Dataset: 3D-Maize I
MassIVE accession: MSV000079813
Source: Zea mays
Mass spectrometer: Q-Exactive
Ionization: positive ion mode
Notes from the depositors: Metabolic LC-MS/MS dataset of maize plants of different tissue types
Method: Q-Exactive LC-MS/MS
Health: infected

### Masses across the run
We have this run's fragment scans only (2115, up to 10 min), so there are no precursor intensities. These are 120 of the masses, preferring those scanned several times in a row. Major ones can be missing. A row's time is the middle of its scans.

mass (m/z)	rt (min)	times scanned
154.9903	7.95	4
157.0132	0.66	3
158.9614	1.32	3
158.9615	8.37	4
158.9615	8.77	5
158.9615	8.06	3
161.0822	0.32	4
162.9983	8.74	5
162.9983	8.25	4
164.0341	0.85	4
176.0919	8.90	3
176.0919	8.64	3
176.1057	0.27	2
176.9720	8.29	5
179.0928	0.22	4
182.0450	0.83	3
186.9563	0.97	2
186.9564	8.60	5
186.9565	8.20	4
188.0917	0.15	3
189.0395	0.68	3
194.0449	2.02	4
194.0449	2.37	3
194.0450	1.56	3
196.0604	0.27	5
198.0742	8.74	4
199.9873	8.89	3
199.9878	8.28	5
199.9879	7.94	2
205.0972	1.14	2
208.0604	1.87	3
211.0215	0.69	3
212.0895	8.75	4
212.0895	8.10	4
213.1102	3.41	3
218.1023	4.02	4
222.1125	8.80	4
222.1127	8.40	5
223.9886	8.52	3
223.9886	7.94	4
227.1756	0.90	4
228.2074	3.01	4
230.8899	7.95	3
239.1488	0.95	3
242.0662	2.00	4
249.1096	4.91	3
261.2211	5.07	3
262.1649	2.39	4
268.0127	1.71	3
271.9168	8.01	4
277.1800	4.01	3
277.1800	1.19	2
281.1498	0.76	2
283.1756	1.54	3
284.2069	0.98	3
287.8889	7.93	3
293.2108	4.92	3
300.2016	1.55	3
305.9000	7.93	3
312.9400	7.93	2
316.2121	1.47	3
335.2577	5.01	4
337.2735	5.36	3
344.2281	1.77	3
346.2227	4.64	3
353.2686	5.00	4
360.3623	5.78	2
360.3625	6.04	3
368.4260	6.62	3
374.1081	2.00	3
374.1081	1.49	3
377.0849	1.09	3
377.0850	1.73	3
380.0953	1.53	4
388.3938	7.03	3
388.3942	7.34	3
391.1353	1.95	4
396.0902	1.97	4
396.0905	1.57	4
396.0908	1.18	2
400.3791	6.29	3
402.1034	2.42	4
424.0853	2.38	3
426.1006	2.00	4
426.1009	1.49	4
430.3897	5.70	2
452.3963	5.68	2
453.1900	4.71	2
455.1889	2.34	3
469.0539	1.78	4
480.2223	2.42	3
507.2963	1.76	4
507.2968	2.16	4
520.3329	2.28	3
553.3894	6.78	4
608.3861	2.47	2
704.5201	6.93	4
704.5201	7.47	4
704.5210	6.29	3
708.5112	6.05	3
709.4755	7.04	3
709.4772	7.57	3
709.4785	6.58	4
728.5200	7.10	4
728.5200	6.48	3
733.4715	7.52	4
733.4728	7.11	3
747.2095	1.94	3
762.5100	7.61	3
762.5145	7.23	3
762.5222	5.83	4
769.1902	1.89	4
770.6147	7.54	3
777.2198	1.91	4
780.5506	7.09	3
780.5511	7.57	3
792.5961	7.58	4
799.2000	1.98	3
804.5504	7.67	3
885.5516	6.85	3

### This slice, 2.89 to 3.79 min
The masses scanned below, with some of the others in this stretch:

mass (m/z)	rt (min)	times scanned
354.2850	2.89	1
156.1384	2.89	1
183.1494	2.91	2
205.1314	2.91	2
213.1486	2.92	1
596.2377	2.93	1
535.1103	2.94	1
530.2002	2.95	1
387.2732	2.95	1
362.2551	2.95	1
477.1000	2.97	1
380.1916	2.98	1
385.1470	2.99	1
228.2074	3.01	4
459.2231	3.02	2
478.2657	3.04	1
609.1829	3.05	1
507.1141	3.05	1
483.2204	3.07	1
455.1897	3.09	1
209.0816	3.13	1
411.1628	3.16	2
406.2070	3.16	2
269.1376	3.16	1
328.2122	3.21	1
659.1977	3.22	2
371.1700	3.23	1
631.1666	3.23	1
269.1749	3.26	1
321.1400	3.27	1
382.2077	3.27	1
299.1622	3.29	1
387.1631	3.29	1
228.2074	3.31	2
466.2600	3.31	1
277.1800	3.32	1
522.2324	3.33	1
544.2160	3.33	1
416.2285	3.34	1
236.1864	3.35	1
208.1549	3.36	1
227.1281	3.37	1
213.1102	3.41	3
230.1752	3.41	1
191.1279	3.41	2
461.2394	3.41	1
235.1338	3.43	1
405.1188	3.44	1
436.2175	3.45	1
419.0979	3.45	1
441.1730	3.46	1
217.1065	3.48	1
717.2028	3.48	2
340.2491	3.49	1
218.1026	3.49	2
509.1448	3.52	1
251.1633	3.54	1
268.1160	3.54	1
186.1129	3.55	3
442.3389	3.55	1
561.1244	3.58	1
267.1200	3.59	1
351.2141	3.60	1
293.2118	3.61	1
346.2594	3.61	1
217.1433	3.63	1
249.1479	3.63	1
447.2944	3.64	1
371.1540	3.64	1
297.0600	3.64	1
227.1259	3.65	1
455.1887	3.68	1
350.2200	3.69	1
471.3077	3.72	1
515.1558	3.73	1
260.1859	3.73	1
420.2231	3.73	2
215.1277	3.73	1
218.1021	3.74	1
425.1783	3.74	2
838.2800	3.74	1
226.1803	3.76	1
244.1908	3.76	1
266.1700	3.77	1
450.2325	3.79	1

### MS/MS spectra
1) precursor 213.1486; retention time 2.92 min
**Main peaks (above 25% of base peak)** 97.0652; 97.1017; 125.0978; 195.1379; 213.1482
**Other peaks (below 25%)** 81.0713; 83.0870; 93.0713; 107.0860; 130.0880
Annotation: Tentative composition C12H21O3+. The call may need more than this one scan. (p = 0.72).
Fragment ions:
97.0652: C6H9O+
97.1017: C7H13+
107.0860: C8H11+
195.1379: C12H19O2+ (H2O lost)
213.1482: C12H21O3+ precursor

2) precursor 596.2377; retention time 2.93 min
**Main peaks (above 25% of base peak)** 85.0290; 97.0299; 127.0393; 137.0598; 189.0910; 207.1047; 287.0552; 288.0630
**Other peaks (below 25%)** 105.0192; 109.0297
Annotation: Tentative composition C28H38NO13+. A better scan would help confirm this. (p = 0.72).
Fragment ions:
85.0290: C4H5O2+
105.0192: C3H5O4+
127.0393: C6H7O3+
137.0598: C8H9O2+
189.0910: C12H13O2+
207.1047: C15H13N+•
287.0552: C15H11O6+
288.0630: C15H12O6+•

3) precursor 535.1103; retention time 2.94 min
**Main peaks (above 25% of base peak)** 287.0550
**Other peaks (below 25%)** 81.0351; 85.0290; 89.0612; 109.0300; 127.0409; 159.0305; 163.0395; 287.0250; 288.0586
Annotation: Tentatively UNII-Y21Y84KXUM, O=C(O)CC(=O)OCC1OC(Oc2c(-c3ccc(O)cc3)oc3cc(O)cc(O)c3c2=O)C(O)C(O)C1O or a related isomer (C24H22O14, [M+H]+). (p = 0.67).
Fragment ions:
85.0290: C4H5O2+
163.0395: C9H7O3+
287.0250: C7H11O12+
287.0550: C15H11O6+

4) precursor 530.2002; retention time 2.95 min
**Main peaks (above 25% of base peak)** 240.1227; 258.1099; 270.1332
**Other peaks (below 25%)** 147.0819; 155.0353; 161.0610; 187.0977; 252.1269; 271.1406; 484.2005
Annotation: Tentative composition C25H33NNaO10+. This ion alone may not settle the call. (p = 0.80).
Fragment ions:
161.0610: C10H9O2+
187.0977: C9H15O4+
240.1227: C12H18NO4+
258.1099: C13H17NNaO3+
271.1406: C10H23O8+

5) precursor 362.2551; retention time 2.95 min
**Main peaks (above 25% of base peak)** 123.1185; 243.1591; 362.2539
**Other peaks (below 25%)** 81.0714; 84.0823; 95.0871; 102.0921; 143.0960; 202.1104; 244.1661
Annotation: Tentative composition C18H36NO6+. A better scan would help confirm this.

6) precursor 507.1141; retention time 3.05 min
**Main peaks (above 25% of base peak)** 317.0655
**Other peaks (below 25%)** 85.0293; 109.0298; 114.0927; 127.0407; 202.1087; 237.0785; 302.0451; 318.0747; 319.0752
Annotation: Likely formula C23H22O13 ([M+H]+, ion C23H23O13+). (p = 0.97).
Fragment ions:
317.0655: C16H13O7+
318.0747: C16H14O7+•

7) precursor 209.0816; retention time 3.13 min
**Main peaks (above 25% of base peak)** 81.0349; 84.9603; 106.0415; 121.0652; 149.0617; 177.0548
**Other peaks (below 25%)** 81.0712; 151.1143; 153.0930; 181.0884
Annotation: Composition C11H13O4+; not identified further. A better scan would help confirm this.

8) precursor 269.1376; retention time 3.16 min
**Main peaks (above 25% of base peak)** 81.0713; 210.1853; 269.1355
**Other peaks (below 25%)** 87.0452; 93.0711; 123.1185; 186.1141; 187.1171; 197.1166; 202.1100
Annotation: No formula scored well. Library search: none.

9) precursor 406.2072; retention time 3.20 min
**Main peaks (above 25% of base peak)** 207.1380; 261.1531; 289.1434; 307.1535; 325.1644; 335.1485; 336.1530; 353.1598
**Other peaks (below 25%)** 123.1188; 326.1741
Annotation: Likely formula C18H28O9 ([M+NH4]+, ion C18H32NO9+). (p = 0.97).
Fragment ions:
207.1380: C13H19O2+
289.1434: C17H21O4+
307.1535: C17H23O5+
325.1644: C17H25O6+
326.1741: C17H26O6+•
335.1485: C18H23O6+
353.1598: C18H25O7+ (2 H2O + NH3 lost)

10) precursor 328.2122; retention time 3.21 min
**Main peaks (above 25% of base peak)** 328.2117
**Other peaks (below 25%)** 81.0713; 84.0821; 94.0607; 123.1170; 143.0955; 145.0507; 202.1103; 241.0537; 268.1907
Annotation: Composition C17H30NO5+; not identified further. A better scan would help confirm this.

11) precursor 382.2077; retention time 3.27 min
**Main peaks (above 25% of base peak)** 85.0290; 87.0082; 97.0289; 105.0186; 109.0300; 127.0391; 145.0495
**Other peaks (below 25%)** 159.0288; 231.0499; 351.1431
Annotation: Likely formula C16H28O9 ([M+NH4]+, ion C16H32NO9+). (p = 0.99). Class: Fatty Acyls.
Fragment ions:
85.0290: C4H5O2+
87.0082: C3H3O3+
97.0289: C5H5O2+
105.0186: C3H5O4+
127.0391: C6H7O3+
145.0495: C6H9O4+
159.0288: C6H7O5+

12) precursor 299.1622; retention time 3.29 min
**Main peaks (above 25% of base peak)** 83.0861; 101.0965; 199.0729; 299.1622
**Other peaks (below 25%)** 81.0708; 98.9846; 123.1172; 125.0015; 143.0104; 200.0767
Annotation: C12H27O6P, [M+H]+: Bis(2-butoxyethyl) hydrogen phosphate or an isomer (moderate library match). CCCCOCCOP(=O)(O)OCCOCCCC.
Fragment ions:
83.0861: C6H11+
98.9846: H4O4P+
101.0965: C6H13O+
143.0104: C2H8O5P+
199.0729: C6H16O5P+
299.1622: C12H28O6P+ precursor

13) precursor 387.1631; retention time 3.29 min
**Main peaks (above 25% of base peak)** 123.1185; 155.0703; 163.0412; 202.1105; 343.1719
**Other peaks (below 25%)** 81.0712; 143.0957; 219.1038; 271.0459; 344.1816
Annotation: Elutes with scan 11, and the two masses fit one molecule, C16H28O9, as [M+NH4]+ there and [M+Na]+ here. Without that clue: No formula scored well. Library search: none.

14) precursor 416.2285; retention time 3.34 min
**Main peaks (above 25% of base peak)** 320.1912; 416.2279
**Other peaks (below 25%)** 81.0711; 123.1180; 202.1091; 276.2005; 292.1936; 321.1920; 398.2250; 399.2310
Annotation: By mass alone: 123.1180 C9H15+. No formula scored well. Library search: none.

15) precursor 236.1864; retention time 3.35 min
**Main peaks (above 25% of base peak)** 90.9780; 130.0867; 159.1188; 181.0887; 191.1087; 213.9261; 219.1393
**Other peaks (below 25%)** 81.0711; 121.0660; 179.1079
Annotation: No formula scored well. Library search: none.

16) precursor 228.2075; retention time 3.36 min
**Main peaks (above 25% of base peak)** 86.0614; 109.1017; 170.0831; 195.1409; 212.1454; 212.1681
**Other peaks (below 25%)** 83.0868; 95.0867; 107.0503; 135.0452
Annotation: Tentative composition C12H26N3O+. The call may need more than this one scan.

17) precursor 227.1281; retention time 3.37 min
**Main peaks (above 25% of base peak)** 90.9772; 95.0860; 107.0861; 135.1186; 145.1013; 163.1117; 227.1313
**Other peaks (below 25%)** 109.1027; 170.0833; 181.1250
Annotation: Losses from the precursor: CH2O2 + H2O to 163.1117, C5H8O4 to 95.0860. By mass alone: 107.0861 C8H11+, 95.0860 C7H11+. No formula scored well. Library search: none.

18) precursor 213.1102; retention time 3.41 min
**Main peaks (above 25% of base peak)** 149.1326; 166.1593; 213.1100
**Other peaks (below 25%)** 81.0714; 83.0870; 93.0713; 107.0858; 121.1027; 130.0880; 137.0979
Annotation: Tentative composition C9H18NaO4+. This ion alone may not settle the call.

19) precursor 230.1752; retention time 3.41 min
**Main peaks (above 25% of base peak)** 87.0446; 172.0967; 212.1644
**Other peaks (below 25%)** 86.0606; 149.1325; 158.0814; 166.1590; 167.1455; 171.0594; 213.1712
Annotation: Likely formula C12H23NO3 ([M+H]+, ion C12H24NO3+). (p = 0.84).
Fragment ions:
86.0606: C4H8NO+
87.0446: C4H7O2+
149.1325: C11H17+
158.0814: C7H12NO3+ (C5H12 lost)
166.1590: C11H20N+ (CH2O2 + H2O lost)
172.0967: C8H14NO3+ (C4H10 lost)
212.1644: C12H22NO2+ (H2O lost)
Chance of each structure for C12H23NO3 [M+H]+:
GABA-C8:0, CCCCCCCC(=O)NCCCC(=O)O (0.16)
something else (0.84)

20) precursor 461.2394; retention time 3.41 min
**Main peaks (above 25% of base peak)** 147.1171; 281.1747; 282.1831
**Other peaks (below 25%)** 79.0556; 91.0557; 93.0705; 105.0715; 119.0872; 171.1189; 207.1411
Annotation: Tentative composition C22H37O10+. This ion alone may not settle the call. (p = 0.59).
Fragment ions:
93.0705: C7H9+
147.1171: C11H15+
281.1747: C16H25O4+
282.1831: C16H26O4+•

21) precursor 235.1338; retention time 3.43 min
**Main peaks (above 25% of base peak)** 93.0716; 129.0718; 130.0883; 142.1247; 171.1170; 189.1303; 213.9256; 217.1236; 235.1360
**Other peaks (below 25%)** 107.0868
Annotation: Losses from the precursor: H2O to 217.1236, CH2O2 + H2O to 171.1170. By mass alone: 171.1170 C13H15+. No formula scored well. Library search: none.

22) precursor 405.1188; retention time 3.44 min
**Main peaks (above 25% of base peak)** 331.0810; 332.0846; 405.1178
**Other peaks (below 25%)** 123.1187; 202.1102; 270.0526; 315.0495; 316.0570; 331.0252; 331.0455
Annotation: Likely formula C20H20O9 ([M+H]+, ion C20H21O9+). (p = 0.90).
Fragment ions:
315.0495: C16H11O7+ (C4H10O2 lost)
316.0570: C16H12O7+•
331.0455: C16H11O8+ (C4H10O lost)
331.0810: C17H15O7+ (C3H6O2 lost)
405.1178: C20H21O9+ precursor

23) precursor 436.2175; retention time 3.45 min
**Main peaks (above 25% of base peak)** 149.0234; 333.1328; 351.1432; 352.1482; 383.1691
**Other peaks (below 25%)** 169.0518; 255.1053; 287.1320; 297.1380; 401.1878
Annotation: Composition C19H34NO10+; not identified further. (p = 0.94).
Fragment ions:
149.0234: C8H5O3+
169.0518: C11H7NO+•
333.1328: C18H21O6+
351.1432: C18H23O7+
383.1691: C19H27O8+ (2 H2O + NH3 lost)

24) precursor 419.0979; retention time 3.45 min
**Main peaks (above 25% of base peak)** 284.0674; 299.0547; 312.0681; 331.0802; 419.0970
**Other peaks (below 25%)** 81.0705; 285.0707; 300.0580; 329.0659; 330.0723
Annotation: By mass alone: 81.0705 C6H9+. No formula scored well. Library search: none.

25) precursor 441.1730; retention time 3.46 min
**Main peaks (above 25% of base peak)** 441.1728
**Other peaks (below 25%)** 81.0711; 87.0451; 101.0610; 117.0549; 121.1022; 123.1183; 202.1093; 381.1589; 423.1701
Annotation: By mass alone: 121.1022 C9H13+, 117.0549 C5H9O3+, 87.0451 C4H7O2+. No formula scored well. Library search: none.

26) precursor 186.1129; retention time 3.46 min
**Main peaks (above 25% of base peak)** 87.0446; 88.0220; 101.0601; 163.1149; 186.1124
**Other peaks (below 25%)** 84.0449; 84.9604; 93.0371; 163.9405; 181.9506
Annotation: Tentative composition C9H16NO3+. (p = 0.78).
Fragment ions:
84.0449: C4H6NO+
87.0446: C4H7O2+ (C5H9NO lost)
101.0601: C5H9O2+ (C4H7NO lost)
186.1124: C9H16NO3+ precursor

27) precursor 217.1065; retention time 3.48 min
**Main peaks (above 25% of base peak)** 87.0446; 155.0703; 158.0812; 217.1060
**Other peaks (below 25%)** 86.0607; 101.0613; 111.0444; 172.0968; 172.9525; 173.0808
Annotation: Tentatively Azimexon, CC(C)(N1CC1C#N)N1CC1C(N)=O (C9H14N4O, [M+Na]+). The call may need more than this one scan. (p = 0.54).
Fragment ions:
86.0607: C4H8NO+
158.0812: C8H11N2Na+•
173.0808: C7H10N4Na+ (C2H4O lost)
217.1060: C9H14N4NaO+ precursor
Chance of each structure for C9H14N4O [M+Na]+:
Azimexon, CC(C)(N1CC1C#N)N1CC1C(N)=O (0.54)
something else (0.46)

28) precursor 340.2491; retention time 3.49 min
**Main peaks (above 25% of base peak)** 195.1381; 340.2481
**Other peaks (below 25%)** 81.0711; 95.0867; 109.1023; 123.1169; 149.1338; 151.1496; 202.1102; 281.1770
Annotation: Losses from the precursor: C3H9N to 281.1770. By mass alone: 123.1169 C9H15+. Tentative formulas, best first: C19H34NO4+ 0.21. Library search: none.

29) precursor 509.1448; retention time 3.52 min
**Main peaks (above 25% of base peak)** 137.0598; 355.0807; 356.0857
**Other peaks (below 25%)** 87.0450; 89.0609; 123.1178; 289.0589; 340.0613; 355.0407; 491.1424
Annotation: Likely formula C27H24O10 ([M+H]+, ion C27H25O10+). (p = 0.83).
Fragment ions:
87.0450: C4H7O2+
89.0609: C4H9O2+
123.1178: C9H15+
137.0598: C8H9O2+
355.0807: C19H15O7+
Chance of each structure for C27H24O10 [M+H]+:
COc1cc(C2c3c(cc(OC)c(O)c3OC)-c3oc4cc(O)cc(O)c4c(=O)c3C2CO)ccc1O (0.14)
something else (0.86)

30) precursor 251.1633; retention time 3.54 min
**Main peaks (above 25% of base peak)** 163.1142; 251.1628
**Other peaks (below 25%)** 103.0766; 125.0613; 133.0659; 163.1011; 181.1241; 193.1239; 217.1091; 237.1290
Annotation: No formula scored well. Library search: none.

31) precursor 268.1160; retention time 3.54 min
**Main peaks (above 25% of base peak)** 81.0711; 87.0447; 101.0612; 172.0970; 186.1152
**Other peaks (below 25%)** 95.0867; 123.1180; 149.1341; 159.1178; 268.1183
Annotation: Tentative composition C11H19NNaO5+. This ion alone may not settle the call.

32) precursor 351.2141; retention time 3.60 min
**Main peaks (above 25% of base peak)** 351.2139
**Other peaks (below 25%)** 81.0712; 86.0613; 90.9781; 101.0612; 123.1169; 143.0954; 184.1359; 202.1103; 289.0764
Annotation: Composition C18H32NaO5+; not identified further. This ion alone may not settle the call.

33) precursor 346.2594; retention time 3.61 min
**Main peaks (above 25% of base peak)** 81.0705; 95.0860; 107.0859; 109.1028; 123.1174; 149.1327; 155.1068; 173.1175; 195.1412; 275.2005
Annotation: Composition C18H36NO5+; not identified further. (p = 1.00).
Fragment ions:
81.0705: C6H9+
95.0860: C7H11+
107.0859: C8H11+
123.1174: C9H15+
149.1327: C11H17+
155.1068: C9H15O2+
173.1175: C9H17O3+
275.2005: C18H27O2+

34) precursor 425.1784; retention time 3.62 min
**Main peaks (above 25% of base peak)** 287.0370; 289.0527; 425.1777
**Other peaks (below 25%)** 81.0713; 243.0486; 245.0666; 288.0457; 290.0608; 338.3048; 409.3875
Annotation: Likely formula C19H30O9 ([M+Na]+, ion C19H30NaO9+). (p = 0.95).
Fragment ions:
243.0486: C8H12NaO7+
245.0666: C10H13O7+
287.0370: C9H12NaO9+
289.0527: C9H14NaO9+
425.1777: C19H30NaO9+ precursor
Chance of each structure for C19H30O9 [M+Na]+:
C=CC(C)(CCC=C(C)C)OC1OC(COC(=O)CC(=O)O)C(O)C(O)C1O (0.49)
CC(C)=CCCC(C)=CCOC1OC(COC(=O)CC(=O)O)C(O)C(O)C1O (0.18)
something else (0.33)

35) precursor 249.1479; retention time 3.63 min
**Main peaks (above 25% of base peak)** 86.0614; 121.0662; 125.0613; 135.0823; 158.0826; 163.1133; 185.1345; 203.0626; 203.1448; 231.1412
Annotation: No formula scored well. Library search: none.

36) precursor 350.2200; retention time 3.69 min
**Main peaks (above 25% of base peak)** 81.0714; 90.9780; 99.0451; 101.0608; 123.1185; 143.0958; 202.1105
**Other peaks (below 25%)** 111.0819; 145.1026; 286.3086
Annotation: By mass alone: 101.0608 C5H9O2+, 99.0451 C5H7O2+. No formula scored well. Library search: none.

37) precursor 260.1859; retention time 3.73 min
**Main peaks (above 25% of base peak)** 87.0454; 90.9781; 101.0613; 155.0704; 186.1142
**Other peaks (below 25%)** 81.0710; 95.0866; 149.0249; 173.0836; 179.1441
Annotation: Tentative composition C13H26NO4+. Much of the strong signal is not assigned to this ion.

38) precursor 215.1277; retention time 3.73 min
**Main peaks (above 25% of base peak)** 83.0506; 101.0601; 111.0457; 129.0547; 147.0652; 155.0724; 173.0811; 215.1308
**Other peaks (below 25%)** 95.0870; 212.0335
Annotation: Losses from the precursor: C3H6 to 173.0811, C5H8 to 147.0652. By mass alone: 101.0601 C5H9O2+. No formula scored well. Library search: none.

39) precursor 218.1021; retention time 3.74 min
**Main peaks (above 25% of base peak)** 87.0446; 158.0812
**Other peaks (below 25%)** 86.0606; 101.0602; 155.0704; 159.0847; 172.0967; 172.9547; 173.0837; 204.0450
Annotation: Likely formula C9H15NO5 ([M+H]+, ion C9H16NO5+). (p = 0.98).
Fragment ions:
86.0606: C4H8NO+
87.0446: C4H7O2+
101.0602: C5H9O2+
155.0704: C8H11O3+ (CH5NO2 lost)
158.0812: C7H12NO3+ (C2H4O2 lost)
172.0967: C8H14NO3+ (CH2O2 lost)
Chance of each structure for C9H15NO5 [M+H]+:
2-[2-acetyloxyethyl(formyl)amino]ethyl acetate, CC(=O)OCCN(C=O)CCOC(C)=O (0.11)
something else (0.89)

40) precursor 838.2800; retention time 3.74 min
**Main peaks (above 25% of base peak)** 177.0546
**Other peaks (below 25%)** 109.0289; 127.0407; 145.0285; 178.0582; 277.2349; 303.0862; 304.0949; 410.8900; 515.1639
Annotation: [M+NH4]+ of C38H44O20: Smiglaside C (Not validated), COc1cc(C=CC(=O)OCC2OC(CO)(OC3OC(COC(C)=O)C(OC(C)=O)C(O)C3OC(C)=O)C(OC(=O)C=Cc3ccc(O)c(OC)c3)C2O)ccc1O, or an isomer much like it. (p = 0.99).
Fragment ions:
109.0289: C6H5O2+
145.0285: C9H5O2+
177.0546: C10H9O3+
303.0862: C16H15O6+
515.1639: C19H31O16+
Chance of each structure for C38H44O20 [M+NH4]+:
Smiglaside C (Not validated), COc1cc(C=CC(=O)OCC2OC(CO)(OC3OC(COC(C)=O)C(OC(C)=O)C(O)C3OC(C)=O)C(OC(=O)C=Cc3ccc(O)c(OC)c3)C2O)ccc1O (0.35)
COc1cc(C=CC(=O)OCC2OC(COC(C)=O)(OC3OC(COC(C)=O)C(O)C(O)C3O)C(OC(=O)C=Cc3ccc(O)c(OC)c3)C2OC(C)=O)ccc1O (0.03)
something else (0.62)

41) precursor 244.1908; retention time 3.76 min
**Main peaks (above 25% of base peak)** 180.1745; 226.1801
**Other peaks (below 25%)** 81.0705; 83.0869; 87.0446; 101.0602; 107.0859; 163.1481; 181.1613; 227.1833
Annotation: Likely formula C13H25NO3 ([M+H]+, ion C13H26NO3+). (p = 0.96). Class: Fatty Acyls.
Fragment ions:
81.0705: C6H9+
87.0446: C4H7O2+
101.0602: C5H9O2+
107.0859: C8H11+
163.1481: C12H19+
180.1745: C12H22N+ (CH2O2 + H2O lost)
226.1801: C13H24NO2+ (H2O lost)
Chance of each structure for C13H25NO3 [M+H]+:
13-amino-13-oxotridecanoic acid, NC(=O)CCCCCCCCCCCC(=O)O (in silico) (0.21)
something else (0.79)

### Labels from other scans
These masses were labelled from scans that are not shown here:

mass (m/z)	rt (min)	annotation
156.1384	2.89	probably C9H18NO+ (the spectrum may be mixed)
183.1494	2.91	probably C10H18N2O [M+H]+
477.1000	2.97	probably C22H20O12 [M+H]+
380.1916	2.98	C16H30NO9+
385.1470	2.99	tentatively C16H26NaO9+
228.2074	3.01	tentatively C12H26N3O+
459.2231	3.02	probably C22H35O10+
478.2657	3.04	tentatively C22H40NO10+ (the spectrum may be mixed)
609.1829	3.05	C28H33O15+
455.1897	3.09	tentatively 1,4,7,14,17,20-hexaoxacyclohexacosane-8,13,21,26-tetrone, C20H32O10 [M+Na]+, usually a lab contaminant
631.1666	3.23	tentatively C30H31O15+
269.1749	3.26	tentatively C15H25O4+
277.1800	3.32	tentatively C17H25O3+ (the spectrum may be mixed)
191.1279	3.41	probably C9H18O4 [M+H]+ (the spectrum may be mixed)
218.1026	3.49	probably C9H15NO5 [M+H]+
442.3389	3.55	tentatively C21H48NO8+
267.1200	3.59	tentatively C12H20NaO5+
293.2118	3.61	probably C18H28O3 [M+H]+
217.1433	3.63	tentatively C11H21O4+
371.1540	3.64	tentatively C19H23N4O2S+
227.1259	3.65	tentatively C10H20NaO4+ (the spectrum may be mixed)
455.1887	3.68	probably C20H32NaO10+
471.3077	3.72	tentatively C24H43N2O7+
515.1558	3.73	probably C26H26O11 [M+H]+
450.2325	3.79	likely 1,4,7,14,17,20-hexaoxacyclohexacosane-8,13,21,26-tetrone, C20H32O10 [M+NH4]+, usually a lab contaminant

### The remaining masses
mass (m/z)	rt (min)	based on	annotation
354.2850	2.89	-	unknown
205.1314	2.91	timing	probably [M+Na]+ of the molecule that gives 183.1494 (C10H18N2O)
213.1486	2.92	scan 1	tentatively C12H21O3+
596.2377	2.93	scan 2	tentatively C28H38NO13+
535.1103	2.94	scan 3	tentatively UNII-Y21Y84KXUM or an isomer, C24H22O14 [M+H]+
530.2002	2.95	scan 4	tentatively C25H33NNaO10+
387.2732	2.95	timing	probably [2M+Na]+ of the molecule that gives 183.1494 (C10H18N2O)
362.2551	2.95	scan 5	tentatively C18H36NO6+
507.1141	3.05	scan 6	probably C23H22O13 [M+H]+
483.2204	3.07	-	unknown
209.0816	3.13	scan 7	probably C11H13O4+
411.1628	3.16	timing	probably [M+Na]+ of the molecule that gives 406.2070 (C18H28O9)
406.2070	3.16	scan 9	probably C18H28O9 [M+NH4]+
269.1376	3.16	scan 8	unknown
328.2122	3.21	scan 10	probably C17H30NO5+
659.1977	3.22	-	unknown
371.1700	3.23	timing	probably [M+H-H2O]+ of the molecule that gives 406.2070 (C18H28O9)
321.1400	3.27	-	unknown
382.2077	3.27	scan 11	probably C16H28O9 [M+NH4]+
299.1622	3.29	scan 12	tentatively Bis(2-butoxyethyl) hydrogen phosphate or an isomer, C12H27O6P [M+H]+, usually a lab contaminant
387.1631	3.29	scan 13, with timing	probably [M+Na]+ of the molecule that gives 382.2077 (C16H28O9)
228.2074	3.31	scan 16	tentatively C12H26N3O+
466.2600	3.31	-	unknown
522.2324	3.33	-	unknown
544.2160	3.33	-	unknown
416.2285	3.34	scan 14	unknown
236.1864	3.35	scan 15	unknown
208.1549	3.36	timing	probably [M+NH4]+ of the molecule that gives 191.1279 (C9H18O4)
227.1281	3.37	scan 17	unknown
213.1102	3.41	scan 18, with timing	probably [M+Na]+ of the molecule that gives 191.1279 (C9H18O4)
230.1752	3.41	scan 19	probably C12H23NO3 [M+H]+
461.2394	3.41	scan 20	tentatively C22H37O10+
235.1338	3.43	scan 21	unknown
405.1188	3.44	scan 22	probably C20H20O9 [M+H]+
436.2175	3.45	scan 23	C19H34NO10+
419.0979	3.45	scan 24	unknown
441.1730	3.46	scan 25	unknown
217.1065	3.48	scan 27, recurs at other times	tentatively Azimexon, C9H14N4O [M+Na]+ (perhaps background, or a peak's tail)
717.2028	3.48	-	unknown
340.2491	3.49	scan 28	unknown
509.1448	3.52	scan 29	probably C27H24O10 [M+H]+
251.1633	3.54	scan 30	unknown
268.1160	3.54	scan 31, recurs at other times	tentatively C11H19NNaO5+ (perhaps background, or a peak's tail)
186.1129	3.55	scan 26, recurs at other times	tentatively C9H16NO3+ (perhaps background, or a peak's tail)
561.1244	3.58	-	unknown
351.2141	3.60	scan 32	probably C18H32NaO5+
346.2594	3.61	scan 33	C18H36NO5+
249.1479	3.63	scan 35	unknown
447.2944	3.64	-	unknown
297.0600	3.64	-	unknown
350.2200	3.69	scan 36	unknown
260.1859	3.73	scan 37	tentatively C13H26NO4+ (the spectrum may be mixed)
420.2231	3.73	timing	probably [M+NH4]+ of the molecule that gives 425.1783 (C19H30O9)
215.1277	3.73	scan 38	unknown
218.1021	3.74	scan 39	probably C9H15NO5 [M+H]+
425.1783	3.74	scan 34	probably C19H30O9 [M+Na]+
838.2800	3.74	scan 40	Smiglaside C (Not validated) or an isomer, C38H44O20 [M+NH4]+
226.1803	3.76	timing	probably [M+H-H2O]+ of the molecule that gives 244.1908 (C13H25NO3)
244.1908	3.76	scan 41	probably C13H25NO3 [M+H]+
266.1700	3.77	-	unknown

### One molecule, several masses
- At 2.91 min, 3 masses probably come from one molecule, C10H18N2O: 183.1494 [M+H]+, 205.1314 [M+Na]+ and 387.2732 [2M+Na]+.
- At 3.16 min, 3 masses probably come from one molecule, C18H28O9: 406.2070 [M+NH4]+, 411.1628 [M+Na]+ and 371.1700 [M+H-H2O]+.
- At 3.27 min, 2 masses probably come from one molecule, C16H28O9: 382.2077 [M+NH4]+ and 387.1631 [M+Na]+.
- At 3.41 min, 3 masses probably come from one molecule, C9H18O4: 191.1279 [M+H]+, 213.1102 [M+Na]+ and 208.1549 [M+NH4]+.
- At 3.74 min, 2 masses probably come from one molecule, C19H30O9: 425.1783 [M+Na]+ and 420.2231 [M+NH4]+.
- At 3.76 min, 2 masses probably come from one molecule, C13H25NO3: 244.1908 [M+H]+ and 226.1803 [M+H-H2O]+.